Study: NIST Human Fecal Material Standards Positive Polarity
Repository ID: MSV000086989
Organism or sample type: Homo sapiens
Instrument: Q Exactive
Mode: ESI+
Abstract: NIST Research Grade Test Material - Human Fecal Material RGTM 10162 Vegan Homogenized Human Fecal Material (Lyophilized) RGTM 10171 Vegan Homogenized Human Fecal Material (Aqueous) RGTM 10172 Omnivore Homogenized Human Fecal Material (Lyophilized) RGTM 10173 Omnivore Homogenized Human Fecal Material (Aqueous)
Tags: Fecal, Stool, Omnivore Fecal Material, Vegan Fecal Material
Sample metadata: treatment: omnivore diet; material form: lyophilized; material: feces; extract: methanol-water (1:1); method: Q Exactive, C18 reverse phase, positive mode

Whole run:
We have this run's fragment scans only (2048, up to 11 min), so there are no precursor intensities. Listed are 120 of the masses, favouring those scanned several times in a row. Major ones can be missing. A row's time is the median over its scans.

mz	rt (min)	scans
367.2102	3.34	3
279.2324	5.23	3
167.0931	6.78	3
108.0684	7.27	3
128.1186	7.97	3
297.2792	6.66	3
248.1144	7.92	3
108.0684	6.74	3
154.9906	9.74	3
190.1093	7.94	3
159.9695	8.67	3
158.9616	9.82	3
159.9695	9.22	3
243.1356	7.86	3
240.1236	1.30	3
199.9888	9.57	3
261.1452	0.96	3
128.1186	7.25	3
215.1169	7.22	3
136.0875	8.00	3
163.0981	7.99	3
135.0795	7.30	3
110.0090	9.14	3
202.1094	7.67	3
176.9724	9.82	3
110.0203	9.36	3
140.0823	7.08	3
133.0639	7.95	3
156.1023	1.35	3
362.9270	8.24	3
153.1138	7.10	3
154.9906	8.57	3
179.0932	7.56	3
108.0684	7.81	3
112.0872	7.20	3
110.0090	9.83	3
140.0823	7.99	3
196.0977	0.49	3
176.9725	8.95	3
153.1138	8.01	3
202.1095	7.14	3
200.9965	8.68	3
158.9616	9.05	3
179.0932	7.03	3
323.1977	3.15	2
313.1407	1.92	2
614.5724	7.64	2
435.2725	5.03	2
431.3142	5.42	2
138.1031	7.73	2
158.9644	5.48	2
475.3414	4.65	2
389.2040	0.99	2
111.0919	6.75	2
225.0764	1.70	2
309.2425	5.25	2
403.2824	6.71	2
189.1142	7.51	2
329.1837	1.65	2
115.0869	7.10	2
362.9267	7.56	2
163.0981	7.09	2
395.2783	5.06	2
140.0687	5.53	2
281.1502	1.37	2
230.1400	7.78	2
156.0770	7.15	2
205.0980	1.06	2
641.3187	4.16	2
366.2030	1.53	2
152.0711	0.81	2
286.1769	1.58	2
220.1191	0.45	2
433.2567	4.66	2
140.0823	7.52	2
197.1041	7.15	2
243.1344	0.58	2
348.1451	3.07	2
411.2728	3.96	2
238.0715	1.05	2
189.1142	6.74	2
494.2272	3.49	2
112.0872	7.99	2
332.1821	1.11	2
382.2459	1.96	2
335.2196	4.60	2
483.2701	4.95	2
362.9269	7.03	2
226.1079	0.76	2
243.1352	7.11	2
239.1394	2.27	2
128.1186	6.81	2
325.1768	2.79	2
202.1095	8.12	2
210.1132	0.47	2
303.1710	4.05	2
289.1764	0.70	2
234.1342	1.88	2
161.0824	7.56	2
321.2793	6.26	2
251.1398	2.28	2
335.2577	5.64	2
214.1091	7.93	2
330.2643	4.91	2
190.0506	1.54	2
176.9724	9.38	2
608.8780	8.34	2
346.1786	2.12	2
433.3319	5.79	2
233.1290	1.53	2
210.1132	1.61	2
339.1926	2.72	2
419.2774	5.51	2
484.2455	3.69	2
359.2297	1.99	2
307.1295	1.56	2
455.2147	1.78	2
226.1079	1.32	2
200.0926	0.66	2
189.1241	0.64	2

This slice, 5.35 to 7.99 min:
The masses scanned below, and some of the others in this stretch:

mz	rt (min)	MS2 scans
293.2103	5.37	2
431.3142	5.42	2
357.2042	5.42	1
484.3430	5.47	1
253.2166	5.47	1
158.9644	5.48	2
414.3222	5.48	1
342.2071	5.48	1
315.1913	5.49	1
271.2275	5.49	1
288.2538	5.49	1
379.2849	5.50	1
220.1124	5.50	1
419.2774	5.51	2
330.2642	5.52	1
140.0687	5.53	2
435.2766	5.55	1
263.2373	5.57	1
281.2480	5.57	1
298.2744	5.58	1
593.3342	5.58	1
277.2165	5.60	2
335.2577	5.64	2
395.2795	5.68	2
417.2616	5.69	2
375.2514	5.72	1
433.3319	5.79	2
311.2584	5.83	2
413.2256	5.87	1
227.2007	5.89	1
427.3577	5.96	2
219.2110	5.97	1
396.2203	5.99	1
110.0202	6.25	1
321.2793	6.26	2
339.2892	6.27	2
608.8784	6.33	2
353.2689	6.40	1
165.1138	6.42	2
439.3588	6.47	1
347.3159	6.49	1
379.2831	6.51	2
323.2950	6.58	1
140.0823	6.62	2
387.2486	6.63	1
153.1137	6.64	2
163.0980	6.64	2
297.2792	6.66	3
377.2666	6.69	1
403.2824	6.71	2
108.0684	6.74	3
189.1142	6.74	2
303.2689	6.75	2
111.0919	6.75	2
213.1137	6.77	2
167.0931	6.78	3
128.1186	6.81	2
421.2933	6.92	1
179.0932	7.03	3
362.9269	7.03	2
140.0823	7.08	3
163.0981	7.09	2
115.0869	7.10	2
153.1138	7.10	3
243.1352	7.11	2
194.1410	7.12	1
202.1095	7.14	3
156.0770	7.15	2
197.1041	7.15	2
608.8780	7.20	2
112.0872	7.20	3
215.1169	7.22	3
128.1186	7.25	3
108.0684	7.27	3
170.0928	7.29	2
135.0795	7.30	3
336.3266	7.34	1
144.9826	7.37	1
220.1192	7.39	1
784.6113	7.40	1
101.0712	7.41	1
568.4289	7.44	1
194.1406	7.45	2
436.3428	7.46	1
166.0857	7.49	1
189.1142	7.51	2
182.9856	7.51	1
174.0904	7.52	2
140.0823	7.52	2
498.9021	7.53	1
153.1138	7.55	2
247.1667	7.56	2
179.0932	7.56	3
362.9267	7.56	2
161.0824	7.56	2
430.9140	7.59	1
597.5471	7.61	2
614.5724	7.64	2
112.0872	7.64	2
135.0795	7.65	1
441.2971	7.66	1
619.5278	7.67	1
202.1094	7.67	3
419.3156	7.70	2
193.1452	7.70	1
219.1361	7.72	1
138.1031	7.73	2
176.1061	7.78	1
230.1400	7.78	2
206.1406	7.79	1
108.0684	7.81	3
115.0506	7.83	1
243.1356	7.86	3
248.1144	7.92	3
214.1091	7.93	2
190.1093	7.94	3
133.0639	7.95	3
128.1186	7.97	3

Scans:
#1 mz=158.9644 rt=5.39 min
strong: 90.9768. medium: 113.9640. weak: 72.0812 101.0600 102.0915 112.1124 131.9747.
Likely salt cluster ion. A better scan would help confirm this. Confidence 0.78.

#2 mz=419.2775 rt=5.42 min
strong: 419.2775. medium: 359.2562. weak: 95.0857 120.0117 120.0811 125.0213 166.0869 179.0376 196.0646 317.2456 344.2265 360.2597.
C23H40NaO5+; most likely C23H40O5 as [M+Na]+. No structure assigned. Confidence 0.94.
Peak assignments:
  95.0857 C7H11+
  317.2456 C19H34NaO2+
  359.2562 C21H36NaO3+ (C2H4O2 lost)
  419.2775 precursor

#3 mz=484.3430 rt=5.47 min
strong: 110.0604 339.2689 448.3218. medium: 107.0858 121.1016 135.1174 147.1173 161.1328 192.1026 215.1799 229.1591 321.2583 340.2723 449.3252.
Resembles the [M+H]+ spectrum of Phe-DCA (CC(CCC(=O)NC(Cc1ccccc1)C(=O)O)C1CCC2C3CCC4CC(O)CCC4(C)C3CC(O)C12C, m/z 540.3684); the precursor differs by -C3H4O. (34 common, 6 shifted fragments) So [M+H]+ of C30H45NO4. The formula is firmer than the structure.
Peak assignments:
  107.0858 C8H11+
  110.0604 C6H8NO+
  121.1016 C9H13+
  135.1174 C10H15+
  147.1173 C11H15+
  161.1328 C12H17+
  192.1026 C11H14NO2+
  215.1799 C16H23+
  229.1591 C16H21O+
  321.2583 C24H33+
  339.2689 C24H35O+
  448.3218 C30H42NO2+ (2 H2O lost)

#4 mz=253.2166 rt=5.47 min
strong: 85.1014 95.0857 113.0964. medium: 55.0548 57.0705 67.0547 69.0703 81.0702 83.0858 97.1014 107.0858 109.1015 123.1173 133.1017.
Composition C16H29O2+; not identified further. Confidence 1.00. Class: Fatty Acyls.
Peak assignments:
  55.0548 C4H7+
  57.0705 C4H9+
  67.0547 C5H7+
  69.0703 C5H9+
  81.0702 C6H9+
  83.0858 C6H11+
  85.1014 C6H13+
  95.0857 C7H11+
  97.1014 C7H13+
  107.0858 C8H11+
  109.1015 C8H13+
  113.0964 C7H13O+
  123.1173 C9H15+
  133.1017 C10H13+

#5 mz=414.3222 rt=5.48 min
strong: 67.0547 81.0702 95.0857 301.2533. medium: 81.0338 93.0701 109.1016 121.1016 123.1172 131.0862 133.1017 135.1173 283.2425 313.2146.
Comes out with scan 2, and the two masses fit one molecule, C23H40O5, as [M+Na]+ there and [M+NH4]+ here. So this ion is probably C23H44NO5+.
Peak assignments:
  67.0547 C5H7+
  81.0338 C5H5O+
  81.0702 C6H9+
  93.0701 C7H9+
  95.0857 C7H11+
  109.1016 C8H13+
  121.1016 C9H13+
  123.1172 C9H15+
  131.0862 C10H11+
  133.1017 C10H13+
  135.1173 C10H15+
  283.2425 C21H31+
  301.2533 C21H33O+

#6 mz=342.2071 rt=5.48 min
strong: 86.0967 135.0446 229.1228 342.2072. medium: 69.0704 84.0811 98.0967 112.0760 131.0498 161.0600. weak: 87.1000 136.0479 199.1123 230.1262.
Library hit: Pipernonaline; C21H27NO3; [M+H]+; O=C(C=CCCCCC=Cc1ccc2c(c1)OCO2)N1CCCCC1. Compound class: Organoheterocyclic compounds > Benzodioxoles.
Peak assignments:
  69.0704 C5H9+
  84.0811 C5H10N+ tetrahydropyridinium (piperidine type)
  86.0967 C5H12N+ (*N1CCCCC1)
  98.0967 C6H12N+
  112.0760 C6H10NO+ (*C(=O)N1CCCCC1)
  131.0498 C9H7O+
  135.0446 C8H7O2+
  161.0600 C10H9O2+ (*CC=Cc1ccc2c(c1)OCO2)
  199.1123 C14H15O+
  229.1228 C15H17O2+ (*C=CCCCCC=Cc1ccc2c(c1)OCO2)
  342.2072 precursor

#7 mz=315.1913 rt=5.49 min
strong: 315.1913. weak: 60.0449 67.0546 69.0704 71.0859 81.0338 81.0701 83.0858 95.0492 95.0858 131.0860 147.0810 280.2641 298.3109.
Low-mass fragments fit 131.0860 C10H11+, 95.0858 C7H11+, 95.0492 C6H7O+, 83.0858 C6H11+, 81.0701 C6H9+, 81.0338 C5H5O+, 71.0859 C5H11+, 69.0704 C5H9+, 67.0546 C5H7+, 60.0449 C2H6NO+. No confident formula. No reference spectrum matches.

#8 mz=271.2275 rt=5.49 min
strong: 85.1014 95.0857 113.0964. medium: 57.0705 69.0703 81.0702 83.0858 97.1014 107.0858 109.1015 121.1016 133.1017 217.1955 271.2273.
C16H31O3+; most likely C16H30O3 as [M+H]+. No structure assigned. Confidence 0.91.
Peak assignments:
  57.0705 C4H9+
  69.0703 C5H9+
  81.0702 C6H9+
  83.0858 C6H11+
  85.1014 C6H13+
  95.0857 C7H11+
  97.1014 C7H13+
  107.0858 C8H11+
  109.1015 C8H13+
  113.0964 C7H13O+
  121.1016 C9H13+
  133.1017 C10H13+
  217.1955 C16H25+ (3 H2O lost)
  271.2273 precursor

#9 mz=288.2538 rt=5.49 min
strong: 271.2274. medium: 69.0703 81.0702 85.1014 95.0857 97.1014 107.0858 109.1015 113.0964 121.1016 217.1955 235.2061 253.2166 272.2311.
Appears at about the same time as scan 8, and together they fit one molecule, C16H30O3, as [M+H]+ there and [M+NH4]+ here. That would make the ion C16H34NO3+.
Peak assignments:
  69.0703 C5H9+
  81.0702 C6H9+
  85.1014 C6H13+
  95.0857 C7H11+
  97.1014 C7H13+
  107.0858 C8H11+
  109.1015 C8H13+
  113.0964 C7H13O+
  121.1016 C9H13+
  217.1955 C16H25+
  235.2061 C16H27O+ (2 H2O + NH3 lost)
  253.2166 C16H29O2+ (H2O + NH3 lost)
  271.2274 C16H31O3+ (NH3 lost)

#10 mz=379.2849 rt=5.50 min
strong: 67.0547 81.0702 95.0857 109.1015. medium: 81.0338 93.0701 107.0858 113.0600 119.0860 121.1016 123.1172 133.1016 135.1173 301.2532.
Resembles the [M+H]+ spectrum of MG 18:3 (m/z 353.2686); the precursor differs by +C2H2. (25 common, 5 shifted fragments) That gives C23H38O4 ([M+H]+). The link is tentative.
Peak assignments:
  67.0547 C5H7+
  81.0702 C6H9+
  93.0701 C7H9+
  95.0857 C7H11+
  107.0858 C8H11+
  109.1015 C8H13+
  119.0860 C9H11+
  121.1016 C9H13+
  123.1172 C9H15+
  133.1016 C10H13+
  135.1173 C10H15+

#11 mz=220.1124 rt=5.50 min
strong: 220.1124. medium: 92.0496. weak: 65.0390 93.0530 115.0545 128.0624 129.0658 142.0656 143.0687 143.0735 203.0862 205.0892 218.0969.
C16H13N, seen as [M+H]+. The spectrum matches N-Phenyl-1-naphthylamine, c1ccc(Nc2cccc3ccccc23)cc1 (MSI level 2). Ambiguous: N-Phenyl-2-naphthylamine (c1ccc(Nc2ccc3ccccc3c2)cc1) fits too. Class: Benzenoids > Naphthalenes.
Peak assignments:
  65.0390 C5H5+
  92.0496 C6H6N+
  115.0545 C9H7+
  128.0624 C10H8+•
  142.0656 C10H8N+ (C6H6 lost)
  143.0735 C10H9N+•
  203.0862 C16H11+ (NH3 lost)
  205.0892 C15H11N+•
  220.1124 precursor

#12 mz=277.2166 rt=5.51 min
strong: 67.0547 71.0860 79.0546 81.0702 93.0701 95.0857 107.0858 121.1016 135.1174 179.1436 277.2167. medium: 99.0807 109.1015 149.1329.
Composition C18H29O2+; not identified further. Confidence 1.00.
Peak assignments:
  67.0547 C5H7+
  71.0860 C5H11+
  79.0546 C6H7+
  81.0702 C6H9+
  93.0701 C7H9+
  95.0857 C7H11+
  99.0807 C6H11O+
  107.0858 C8H11+
  109.1015 C8H13+
  121.1016 C9H13+
  135.1174 C10H15+
  149.1329 C11H17+
  179.1436 C12H19O+ (C6H10O lost)
  277.2167 precursor

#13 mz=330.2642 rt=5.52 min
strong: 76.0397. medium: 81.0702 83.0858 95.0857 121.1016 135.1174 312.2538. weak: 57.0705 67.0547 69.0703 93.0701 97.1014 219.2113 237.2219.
[M+H]+ of 3-hydroxyhexadecanoyl glycine (C18H35NO4); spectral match. CCCCCCCCCCCCCC(O)CC(=O)NCC(=O)O Chain isomers are possible. Compound class: Carboxylic acids and derivatives.
Peak assignments:
  57.0705 C4H9+
  67.0547 C5H7+
  69.0703 C5H9+
  76.0397 C2H6NO2+
  81.0702 C6H9+
  83.0858 C6H11+
  93.0701 C7H9+
  95.0857 C7H11+
  97.1014 C7H13+
  121.1016 C9H13+
  135.1174 C10H15+
  219.2113 C16H27+
  237.2219 C16H29O+ (C2H7NO3 lost)
  312.2538 C18H34NO3+ (H2O lost)

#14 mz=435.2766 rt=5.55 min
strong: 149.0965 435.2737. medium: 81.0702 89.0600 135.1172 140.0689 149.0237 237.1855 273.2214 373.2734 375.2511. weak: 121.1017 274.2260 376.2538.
Low-mass fragments fit 149.0965 C10H13O+, 135.1172 C10H15+, 121.1017 C9H13+, 89.0600 C4H9O2+, 81.0702 C6H9+. No confident formula. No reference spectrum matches.

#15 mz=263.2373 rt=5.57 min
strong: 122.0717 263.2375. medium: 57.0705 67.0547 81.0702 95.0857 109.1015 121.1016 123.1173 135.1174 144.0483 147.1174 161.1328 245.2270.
Composition C18H31O+; not identified further. Confidence 1.00.
Peak assignments:
  57.0705 C4H9+
  67.0547 C5H7+
  81.0702 C6H9+
  95.0857 C7H11+
  109.1015 C8H13+
  121.1016 C9H13+
  123.1173 C9H15+
  135.1174 C10H15+
  147.1174 C11H15+
  161.1328 C12H17+
  245.2270 C18H29+ (H2O lost)
  263.2375 precursor

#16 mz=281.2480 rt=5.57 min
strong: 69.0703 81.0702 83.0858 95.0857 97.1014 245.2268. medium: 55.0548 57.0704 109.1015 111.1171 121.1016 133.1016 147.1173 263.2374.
Composition C18H33O2+; not identified further. Confidence 1.00. Class: Fatty Acyls.
Peak assignments:
  55.0548 C4H7+
  57.0704 C4H9+
  69.0703 C5H9+
  81.0702 C6H9+
  83.0858 C6H11+
  95.0857 C7H11+
  97.1014 C7H13+
  109.1015 C8H13+
  111.1171 C8H15+
  121.1016 C9H13+
  133.1016 C10H13+
  147.1173 C11H15+
  245.2268 C18H29+ (2 H2O lost)
  263.2374 C18H31O+ (H2O lost)

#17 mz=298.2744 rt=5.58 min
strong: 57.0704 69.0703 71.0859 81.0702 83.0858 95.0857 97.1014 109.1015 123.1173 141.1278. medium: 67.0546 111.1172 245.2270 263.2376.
Composition C18H36NO2+; not identified further. Confidence 1.00.
Peak assignments:
  57.0704 C4H9+
  67.0546 C5H7+
  69.0703 C5H9+
  71.0859 C5H11+
  81.0702 C6H9+
  83.0858 C6H11+
  95.0857 C7H11+
  97.1014 C7H13+
  109.1015 C8H13+
  111.1172 C8H15+
  123.1173 C9H15+
  141.1278 C9H17O+
  245.2270 C18H29+ (2 H2O + NH3 lost)
  263.2376 C18H31O+ (H2O + NH3 lost)

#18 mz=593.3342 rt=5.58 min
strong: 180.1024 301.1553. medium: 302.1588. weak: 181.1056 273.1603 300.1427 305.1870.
Composition C33H45N4O6+; not identified further. Confidence 1.00. Class: Tetrapyrroles and derivatives.
Peak assignments:
  180.1024 C10H14NO2+
  301.1553 C17H21N2O3+

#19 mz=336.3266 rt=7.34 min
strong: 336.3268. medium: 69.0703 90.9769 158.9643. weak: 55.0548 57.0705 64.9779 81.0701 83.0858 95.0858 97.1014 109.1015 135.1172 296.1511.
Ion formula probably C22H42NO+. Confidence 0.82.
Peak assignments:
  55.0548 C4H7+
  57.0705 C4H9+
  69.0703 C5H9+
  81.0701 C6H9+
  83.0858 C6H11+
  95.0858 C7H11+
  97.1014 C7H13+
  109.1015 C8H13+
  135.1172 C10H15+
  336.3268 precursor

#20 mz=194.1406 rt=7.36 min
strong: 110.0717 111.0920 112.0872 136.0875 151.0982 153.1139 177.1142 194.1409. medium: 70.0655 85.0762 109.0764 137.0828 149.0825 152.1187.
Composition C9H16N5+; not identified further. A better scan would help confirm this. Confidence 0.96.
Peak assignments:
  70.0655 C4H8N+
  85.0762 C4H9N2+
  109.0764 C6H9N2+ (C3H7N3 lost)
  110.0717 C5H8N3+ (C4H8N2 lost)
  111.0920 C6H11N2+ (C3H5N3 lost)
  112.0872 C5H10N3+ (C4H6N2 lost)
  136.0875 C7H10N3+ (C2H6N2 lost)
  137.0828 C6H9N4+ (C3H7N lost)
  149.0825 C7H9N4+ (C2H7N lost)
  151.0982 C7H11N4+ (C2H5N lost)
  152.1187 C8H14N3+ (CH2N2 lost)
  153.1139 C7H13N4+ (C2H3N lost)
  194.1409 precursor

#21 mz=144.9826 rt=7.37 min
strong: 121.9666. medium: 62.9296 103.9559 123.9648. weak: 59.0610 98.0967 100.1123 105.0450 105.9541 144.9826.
Likely inorganic or metal-containing ion. Confidence 0.80.

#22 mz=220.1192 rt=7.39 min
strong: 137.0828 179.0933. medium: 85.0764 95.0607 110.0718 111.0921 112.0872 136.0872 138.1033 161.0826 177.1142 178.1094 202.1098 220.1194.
Ion formula probably C10H14N5O+. Confidence 0.69.
Peak assignments:
  85.0764 C4H9N2+
  95.0607 C5H7N2+
  110.0718 C5H8N3+
  111.0921 C6H11N2+
  112.0872 C5H10N3+
  136.0872 C7H10N3+ (C3H4N2O lost)
  137.0828 C6H9N4+ (C4H5NO lost)
  138.1033 C7H12N3+ (C3H2N2O lost)
  161.0826 C8H9N4+ (C2H5NO lost)
  178.1094 C8H12N5+ (C2H2O lost)
  179.0933 C8H11N4O+ (C2H3N lost)
  202.1098 C10H12N5+ (H2O lost)
  220.1194 precursor

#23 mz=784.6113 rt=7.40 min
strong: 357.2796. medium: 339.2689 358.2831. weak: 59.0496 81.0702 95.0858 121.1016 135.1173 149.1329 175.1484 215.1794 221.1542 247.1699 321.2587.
Ion formula probably C48H82NO7+. Confidence 0.54.
Peak assignments:
  59.0496 C3H7O+
  81.0702 C6H9+
  95.0858 C7H11+
  121.1016 C9H13+
  135.1173 C10H15+
  149.1329 C11H17+
  175.1484 C13H19+
  215.1794 C16H23+
  221.1542 C14H21O2+
  247.1699 C16H23O2+
  321.2587 C24H33+
  339.2689 C24H35O+
  357.2796 C24H37O2+
Candidates for C48H78O7 [M+NH4]+, with the chance of each:
  15% CC(CCC(=O)O)C1CCC2C3C(O)CC4CC(OC(=O)CCC(C)C5CCC6C7CCC8CC(O)CCC8(C)C7CC(O)C56C)CCC4(C)C3CCC12C
  12% CC(CCC(=O)OC1CCC2(C)C(C1)CC(O)C1C2CCC2(C)C(C(C)CCC(=O)O)CCC12)C1CCC2C3C(O)CC4CC(O)CCC4(C)C3CCC12C
  3% CC(CCC(=O)OC(=O)CCC(C)C1CCC2C3C(O)CC4CC(O)CCC4(C)C3CCC12C)C1CCC2C3C(O)CC4CC(O)CCC4(C)C3CCC12C
  70% none of these

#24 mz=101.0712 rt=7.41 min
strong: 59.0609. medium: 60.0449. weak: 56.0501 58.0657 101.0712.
C4H9N2O+; most likely C4H8N2O as [M+H]+. No structure assigned. Confidence 0.81.
Peak assignments:
  56.0501 C3H6N+ (CH3NO lost)
  59.0609 C2H7N2+ (C2H2O lost)
  60.0449 C2H6NO+ (C2H3N lost)
  101.0712 precursor

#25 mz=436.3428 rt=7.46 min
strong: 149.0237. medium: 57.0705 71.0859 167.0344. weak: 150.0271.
C26H46NO4+; most likely C26H42O4 as [M+NH4]+. No structure assigned. Confidence 0.92. Class: Benzene and substituted derivatives.
Peak assignments:
  57.0705 C4H9+
  71.0859 C5H11+
  149.0237 C8H5O3+
  167.0344 C8H7O4+
Candidates for C26H42O4 [M+NH4]+, with the chance of each:
  11% Dinonyl phthalate, CCCCCCCCCOC(=O)c1ccccc1C(=O)OCCCCCCCCC
  5% Octyl decyl phthalate, CCCCCCCCCCOC(=O)c1ccccc1C(=O)OCCCCCCCC
  4% 1-O-heptyl 2-O-undecyl benzene-1,2-dicarboxylate, CCCCCCCCCCCOC(=O)c1ccccc1C(=O)OCCCCCCC
  3% bis(2-ethylheptyl) benzene-1,2-dicarboxylate, CCCCCC(CC)COC(=O)c1ccccc1C(=O)OCC(CC)CCCCC
  77% none of these

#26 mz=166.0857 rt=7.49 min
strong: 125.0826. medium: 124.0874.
Low-mass fragments fit 125.0826 C5H9N4+, 124.0874 C6H10N3+. No confident formula. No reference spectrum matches.

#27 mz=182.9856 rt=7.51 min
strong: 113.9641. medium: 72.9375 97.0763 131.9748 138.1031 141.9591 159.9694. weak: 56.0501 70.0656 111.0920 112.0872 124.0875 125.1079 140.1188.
Likely inorganic or metal-containing ion. Confidence 0.80.

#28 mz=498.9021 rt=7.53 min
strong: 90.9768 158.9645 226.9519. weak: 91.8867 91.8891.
Likely salt cluster ion. Confidence 0.96.

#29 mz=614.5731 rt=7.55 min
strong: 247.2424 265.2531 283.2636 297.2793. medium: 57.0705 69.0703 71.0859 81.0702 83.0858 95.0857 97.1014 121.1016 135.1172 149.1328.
[M+NH4]+ of C37H72O5; a weak lead is (18-methoxy-18-oxooctadecan-7-yl) 12-hydroxyoctadecanoate, CCCCCCC(O)CCCCCCCCCCC(=O)OC(CCCCCC)CCCCCCCCCCC(=O)OC or something close to it. Confidence 0.52. Class: Fatty Acyls.
Peak assignments:
  57.0705 C4H9+
  69.0703 C5H9+
  71.0859 C5H11+
  81.0702 C6H9+
  83.0858 C6H11+
  95.0857 C7H11+
  97.1014 C7H13+
  121.1016 C9H13+
  135.1172 C10H15+
  149.1328 C11H17+
  247.2424 C18H31+
  265.2531 C18H33O+
  283.2636 C18H35O2+
  297.2793 C19H37O2+
Candidates for C37H72O5 [M+NH4]+, with the chance of each:
  20% (18-methoxy-18-oxooctadecan-7-yl) 12-hydroxyoctadecanoate, CCCCCCC(O)CCCCCCCCCCC(=O)OC(CCCCCC)CCCCCCCCCCC(=O)OC
  80% none of these

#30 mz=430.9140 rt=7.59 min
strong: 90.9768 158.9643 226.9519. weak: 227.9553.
Likely salt cluster ion. Confidence 0.84.

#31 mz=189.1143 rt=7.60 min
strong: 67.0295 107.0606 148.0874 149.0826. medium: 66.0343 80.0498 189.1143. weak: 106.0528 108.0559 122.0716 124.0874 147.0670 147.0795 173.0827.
Ion formula probably C10H13N4+. A better scan would help confirm this. Confidence 0.76.
Peak assignments:
  66.0343 C4H4N+
  67.0295 C3H3N2+
  80.0498 C5H6N+
  107.0606 C6H7N2+ (C4H6N2 lost)
  108.0559 C5H6N3+ (C5H7N lost)
  122.0716 C6H8N3+ (C4H5N lost)
  124.0874 C6H10N3+ (C4H3N lost)
  147.0670 C7H7N4+ (C3H6 lost)
  148.0874 C8H10N3+ (C2H3N lost)
  149.0826 C7H9N4+ (C3H4 lost)
  173.0827 C9H9N4+ (CH4 lost)
  189.1143 precursor

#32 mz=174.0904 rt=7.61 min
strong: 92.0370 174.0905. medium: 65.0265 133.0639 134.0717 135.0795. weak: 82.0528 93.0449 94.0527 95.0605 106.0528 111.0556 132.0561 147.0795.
Neutral losses: HCN to 147.0795. Low-mass fragments fit 134.0717 C7H8N3+, 132.0561 C7H6N3+. No confident formula. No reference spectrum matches.

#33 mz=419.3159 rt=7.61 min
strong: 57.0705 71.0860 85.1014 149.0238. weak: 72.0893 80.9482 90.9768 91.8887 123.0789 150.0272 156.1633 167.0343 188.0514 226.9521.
Ranked ion formulas (unconfirmed): C26H43O4+ 0.72. The first would be C26H42O4 as [M+H]+. If C26H43O4+: assigned product ions: 149.0238 C8H5O3+, 85.1014 C6H13+, 71.0860 C5H11+, 57.0705 C4H9+. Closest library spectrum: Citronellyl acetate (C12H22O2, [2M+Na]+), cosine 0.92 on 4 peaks; too weak to name it.

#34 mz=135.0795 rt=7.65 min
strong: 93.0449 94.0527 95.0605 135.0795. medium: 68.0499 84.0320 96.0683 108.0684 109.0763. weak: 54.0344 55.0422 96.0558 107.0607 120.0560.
Neutral losses: HCN to 108.0684. Low-mass fragments fit 120.0560 C6H6N3+, 96.0558 C4H6N3+, 95.0605 C5H7N2+, 93.0449 C5H5N2+, 68.0499 C4H6N+. No confident formula. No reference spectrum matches.

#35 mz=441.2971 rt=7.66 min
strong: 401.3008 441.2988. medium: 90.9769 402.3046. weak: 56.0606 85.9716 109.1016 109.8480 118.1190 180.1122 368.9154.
Ion formula probably C26H42NaO4+. A better scan would help confirm this.

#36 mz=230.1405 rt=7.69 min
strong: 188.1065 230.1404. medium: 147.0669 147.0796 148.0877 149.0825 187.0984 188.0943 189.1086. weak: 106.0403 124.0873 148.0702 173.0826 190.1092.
Ion formula probably C12H16N5+. A better scan would help confirm this. Confidence 0.81.
Peak assignments:
  106.0403 C5H4N3+
  124.0873 C6H10N3+
  147.0669 C7H7N4+ (C5H9N lost)
  147.0796 C8H9N3+•
  148.0877 C8H10N3+ (C4H6N2 lost)
  149.0825 C7H9N4+ (C5H7N lost)
  173.0826 C9H9N4+ (C3H7N lost)
  187.0984 C10H11N4+ (C2H5N lost)
  188.0943 C9H10N5+ (C3H6 lost)
  188.1065 C10H12N4+•
  230.1404 precursor

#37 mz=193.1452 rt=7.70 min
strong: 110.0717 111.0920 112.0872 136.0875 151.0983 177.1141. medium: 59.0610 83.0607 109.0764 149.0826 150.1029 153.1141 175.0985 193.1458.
Ion formula probably C10H17N4+. The call may need more than this one scan. Confidence 0.67.
Peak assignments:
  59.0610 C2H7N2+
  83.0607 C4H7N2+
  109.0764 C6H9N2+ (C4H8N2 lost)
  110.0717 C5H8N3+ (C5H9N lost)
  111.0920 C6H11N2+ (C4H6N2 lost)
  112.0872 C5H10N3+ (C5H7N lost)
  136.0875 C7H10N3+ (C3H7N lost)
  149.0826 C7H9N4+ (C3H8 lost)
  150.1029 C8H12N3+ (C2H5N lost)
  151.0983 C7H11N4+ (C3H6 lost)
  153.1141 C7H13N4+ (C3H4 lost)
  193.1458 precursor

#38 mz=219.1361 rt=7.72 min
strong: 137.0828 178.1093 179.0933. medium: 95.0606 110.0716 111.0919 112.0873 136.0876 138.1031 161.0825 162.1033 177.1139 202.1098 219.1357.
Composition C10H15N6+; not identified further. Confidence 0.97.
Peak assignments:
  95.0606 C5H7N2+
  110.0716 C5H8N3+
  111.0919 C6H11N2+
  112.0873 C5H10N3+
  136.0876 C7H10N3+ (C3H5N3 lost)
  137.0828 C6H9N4+ (C4H6N2 lost)
  138.1031 C7H12N3+ (C3H3N3 lost)
  161.0825 C8H9N4+ (C2H6N2 lost)
  162.1033 C9H12N3+ (CH3N3 lost)
  178.1093 C8H12N5+ (C2H3N lost)
  202.1098 C10H12N5+ (NH3 lost)
  219.1357 precursor

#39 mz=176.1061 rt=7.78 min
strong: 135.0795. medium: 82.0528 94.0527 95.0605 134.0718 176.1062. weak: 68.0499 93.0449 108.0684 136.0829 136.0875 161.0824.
Low-mass fragments fit 134.0718 C7H8N3+. No confident formula. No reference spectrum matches.

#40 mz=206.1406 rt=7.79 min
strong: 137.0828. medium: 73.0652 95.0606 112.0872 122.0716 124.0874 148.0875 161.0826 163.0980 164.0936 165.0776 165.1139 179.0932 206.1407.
Ion formula probably C10H16N5+. Confidence 0.68.
Peak assignments:
  95.0606 C5H7N2+
  112.0872 C5H10N3+ (C5H6N2 lost)
  122.0716 C6H8N3+ (C4H8N2 lost)
  124.0874 C6H10N3+ (C4H6N2 lost)
  137.0828 C6H9N4+ (C4H7N lost)
  148.0875 C8H10N3+ (C2H6N2 lost)
  161.0826 C8H9N4+ (C2H7N lost)
  163.0980 C8H11N4+ (C2H5N lost)
  164.0936 C7H10N5+ (C3H6 lost)
  165.1139 C8H13N4+ (C2H3N lost)
  206.1407 precursor

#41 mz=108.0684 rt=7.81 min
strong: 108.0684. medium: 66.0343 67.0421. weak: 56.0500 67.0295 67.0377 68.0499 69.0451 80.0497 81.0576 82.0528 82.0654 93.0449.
Neutral losses: HCN to 81.0576. Low-mass fragments fit 93.0449 C5H5N2+, 80.0497 C5H6N+, 68.0499 C4H6N+, 67.0295 C3H3N2+, 66.0343 C4H4N+. No confident formula. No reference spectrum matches.

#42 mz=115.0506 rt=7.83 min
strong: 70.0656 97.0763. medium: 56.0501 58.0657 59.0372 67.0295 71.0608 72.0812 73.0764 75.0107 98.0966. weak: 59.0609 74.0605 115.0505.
Ion formula probably C4H7N2O2+. The call may need more than this one scan. Some main peaks are unassigned, so the spectrum may be mixed.

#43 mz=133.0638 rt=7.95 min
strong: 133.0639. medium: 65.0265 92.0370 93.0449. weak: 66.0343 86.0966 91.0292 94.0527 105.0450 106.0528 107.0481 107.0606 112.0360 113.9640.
Neutral losses: HCN to 106.0528. Low-mass fragments fit 105.0450 C6H5N2+, 93.0449 C5H5N2+, 91.0292 C5H3N2+, 86.0966 C5H12N+, 66.0343 C4H4N+. No confident formula. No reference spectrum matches.

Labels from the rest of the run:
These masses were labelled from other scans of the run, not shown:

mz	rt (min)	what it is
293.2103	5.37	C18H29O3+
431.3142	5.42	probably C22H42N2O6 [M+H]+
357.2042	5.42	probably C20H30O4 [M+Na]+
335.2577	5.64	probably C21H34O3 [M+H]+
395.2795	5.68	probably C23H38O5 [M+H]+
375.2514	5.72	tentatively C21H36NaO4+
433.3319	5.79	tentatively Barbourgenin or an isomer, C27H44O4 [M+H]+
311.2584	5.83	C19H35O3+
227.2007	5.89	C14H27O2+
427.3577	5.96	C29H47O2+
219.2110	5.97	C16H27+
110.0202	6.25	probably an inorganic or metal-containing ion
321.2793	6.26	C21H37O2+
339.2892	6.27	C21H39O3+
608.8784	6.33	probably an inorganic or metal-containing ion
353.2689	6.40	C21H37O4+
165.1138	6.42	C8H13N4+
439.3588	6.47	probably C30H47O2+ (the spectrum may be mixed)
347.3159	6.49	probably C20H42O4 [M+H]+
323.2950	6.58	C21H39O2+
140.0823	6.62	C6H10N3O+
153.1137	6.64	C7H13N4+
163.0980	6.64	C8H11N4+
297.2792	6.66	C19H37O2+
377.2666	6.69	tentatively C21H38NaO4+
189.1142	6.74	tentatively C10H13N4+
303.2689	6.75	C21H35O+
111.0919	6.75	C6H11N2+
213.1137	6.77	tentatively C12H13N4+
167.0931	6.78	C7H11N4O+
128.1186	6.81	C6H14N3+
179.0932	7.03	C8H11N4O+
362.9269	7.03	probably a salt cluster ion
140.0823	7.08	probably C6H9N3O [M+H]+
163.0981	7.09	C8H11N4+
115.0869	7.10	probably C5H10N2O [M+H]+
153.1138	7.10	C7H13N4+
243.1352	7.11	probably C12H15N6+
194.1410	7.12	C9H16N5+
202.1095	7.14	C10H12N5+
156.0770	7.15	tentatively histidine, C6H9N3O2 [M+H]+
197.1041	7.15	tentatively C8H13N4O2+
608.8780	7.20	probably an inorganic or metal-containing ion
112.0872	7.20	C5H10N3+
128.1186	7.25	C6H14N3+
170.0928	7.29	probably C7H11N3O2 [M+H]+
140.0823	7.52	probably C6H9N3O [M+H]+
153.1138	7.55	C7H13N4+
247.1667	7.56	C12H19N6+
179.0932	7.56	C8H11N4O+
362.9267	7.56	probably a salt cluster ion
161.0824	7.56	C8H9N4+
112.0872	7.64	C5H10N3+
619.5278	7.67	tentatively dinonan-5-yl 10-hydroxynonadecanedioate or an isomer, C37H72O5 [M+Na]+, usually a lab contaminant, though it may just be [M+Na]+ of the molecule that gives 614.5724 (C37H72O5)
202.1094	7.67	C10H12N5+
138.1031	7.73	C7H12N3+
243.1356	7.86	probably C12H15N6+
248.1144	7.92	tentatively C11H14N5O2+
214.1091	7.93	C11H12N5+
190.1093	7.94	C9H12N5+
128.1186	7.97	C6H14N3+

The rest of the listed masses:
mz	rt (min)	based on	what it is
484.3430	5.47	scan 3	probably C30H45NO4 [M+H]+
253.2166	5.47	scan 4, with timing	probably [M+H-H2O]+ of the molecule that gives 271.2275 (C16H30O3)
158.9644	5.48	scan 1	probably a salt cluster ion
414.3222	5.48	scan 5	probably C23H40O5 [M+NH4]+
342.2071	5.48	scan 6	putatively Pipernonaline, C21H27NO3 [M+H]+
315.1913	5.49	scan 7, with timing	probably [M+2Na-H]+ of the molecule that gives 271.2275 (C16H30O3)
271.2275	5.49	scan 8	probably C16H30O3 [M+H]+
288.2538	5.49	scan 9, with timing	probably [M+NH4]+ of the molecule that gives 271.2275 (C16H30O3)
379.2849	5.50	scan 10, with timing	probably [M+H-H2O]+ of the molecule that gives 414.3222 (C23H40O5)
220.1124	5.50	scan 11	putatively N-Phenyl-1-naphthylamine or an isomer, C16H13N [M+H]+, usually a lab contaminant
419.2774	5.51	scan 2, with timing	probably [M+Na]+ of the molecule that gives 414.3222 (C23H40O5)
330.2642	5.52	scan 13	putatively 3-hydroxyhexadecanoyl glycine or an isomer, C18H35NO4 [M+H]+
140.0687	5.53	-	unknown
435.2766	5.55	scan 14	unknown
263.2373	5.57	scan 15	C18H31O+
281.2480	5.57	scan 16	C18H33O2+
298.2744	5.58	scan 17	C18H36NO2+
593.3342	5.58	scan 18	C33H45N4O6+
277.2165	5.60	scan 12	C18H29O2+
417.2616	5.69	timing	probably [M+Na]+ of the molecule that gives 395.2795 (C23H38O5)
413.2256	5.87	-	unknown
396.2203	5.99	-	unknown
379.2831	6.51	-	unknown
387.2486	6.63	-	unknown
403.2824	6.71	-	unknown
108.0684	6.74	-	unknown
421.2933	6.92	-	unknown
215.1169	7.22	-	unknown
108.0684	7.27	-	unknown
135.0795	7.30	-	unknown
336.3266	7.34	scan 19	tentatively C22H42NO+
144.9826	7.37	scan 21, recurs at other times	probably an inorganic or metal-containing ion (perhaps background, or a peak's tail)
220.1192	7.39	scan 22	tentatively C10H14N5O+
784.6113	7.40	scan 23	tentatively C48H82NO7+
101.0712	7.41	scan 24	probably C4H8N2O [M+H]+
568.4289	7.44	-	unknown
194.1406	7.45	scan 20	probably C9H16N5+
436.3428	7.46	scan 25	probably C26H42O4 [M+NH4]+
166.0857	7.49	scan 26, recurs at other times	unknown (perhaps background, or a peak's tail)
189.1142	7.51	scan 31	tentatively C10H13N4+
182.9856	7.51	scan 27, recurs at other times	probably an inorganic or metal-containing ion (perhaps background, or a peak's tail)
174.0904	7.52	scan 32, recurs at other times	unknown (perhaps background, or a peak's tail)
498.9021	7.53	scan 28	probably a salt cluster ion
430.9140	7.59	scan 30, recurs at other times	probably a salt cluster ion (perhaps background, or a peak's tail)
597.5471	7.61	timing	probably [M+H]+ of the molecule that gives 614.5724 (C37H72O5)
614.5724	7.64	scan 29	tentatively (18-methoxy-18-oxooctadecan-7-yl) 12-hydroxyoctadecanoate or an isomer, C37H72O5 [M+NH4]+
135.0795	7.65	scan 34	unknown
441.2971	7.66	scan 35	tentatively C26H42NaO4+
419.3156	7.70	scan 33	unknown
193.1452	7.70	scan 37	tentatively C10H17N4+
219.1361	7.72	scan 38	C10H15N6+
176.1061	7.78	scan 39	unknown
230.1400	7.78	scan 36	tentatively C12H16N5+
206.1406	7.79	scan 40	tentatively C10H16N5+
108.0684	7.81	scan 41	unknown
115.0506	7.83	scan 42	tentatively C4H7N2O2+ (the spectrum may be mixed)
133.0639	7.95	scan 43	unknown

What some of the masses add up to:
- At 5.48 min, 3 masses probably come from one molecule, C23H40O5: 414.3222 [M+NH4]+, 419.2774 [M+Na]+ and 379.2849 [M+H-H2O]+.
- At 5.49 min, 4 masses probably come from one molecule, C16H30O3: 271.2275 [M+H]+, 288.2538 [M+NH4]+, 253.2166 [M+H-H2O]+ and 315.1913 [M+2Na-H]+.
- At 5.68 min, 2 masses probably come from one molecule, C23H38O5: 395.2795 [M+H]+ and 417.2616 [M+Na]+.
- At 7.64 min, 2 masses probably come from one molecule, tentatively (18-methoxy-18-oxooctadecan-7-yl) 12-hydroxyoctadecanoate or an isomer (C37H72O5): 614.5724 [M+NH4]+ and 597.5471 [M+H]+.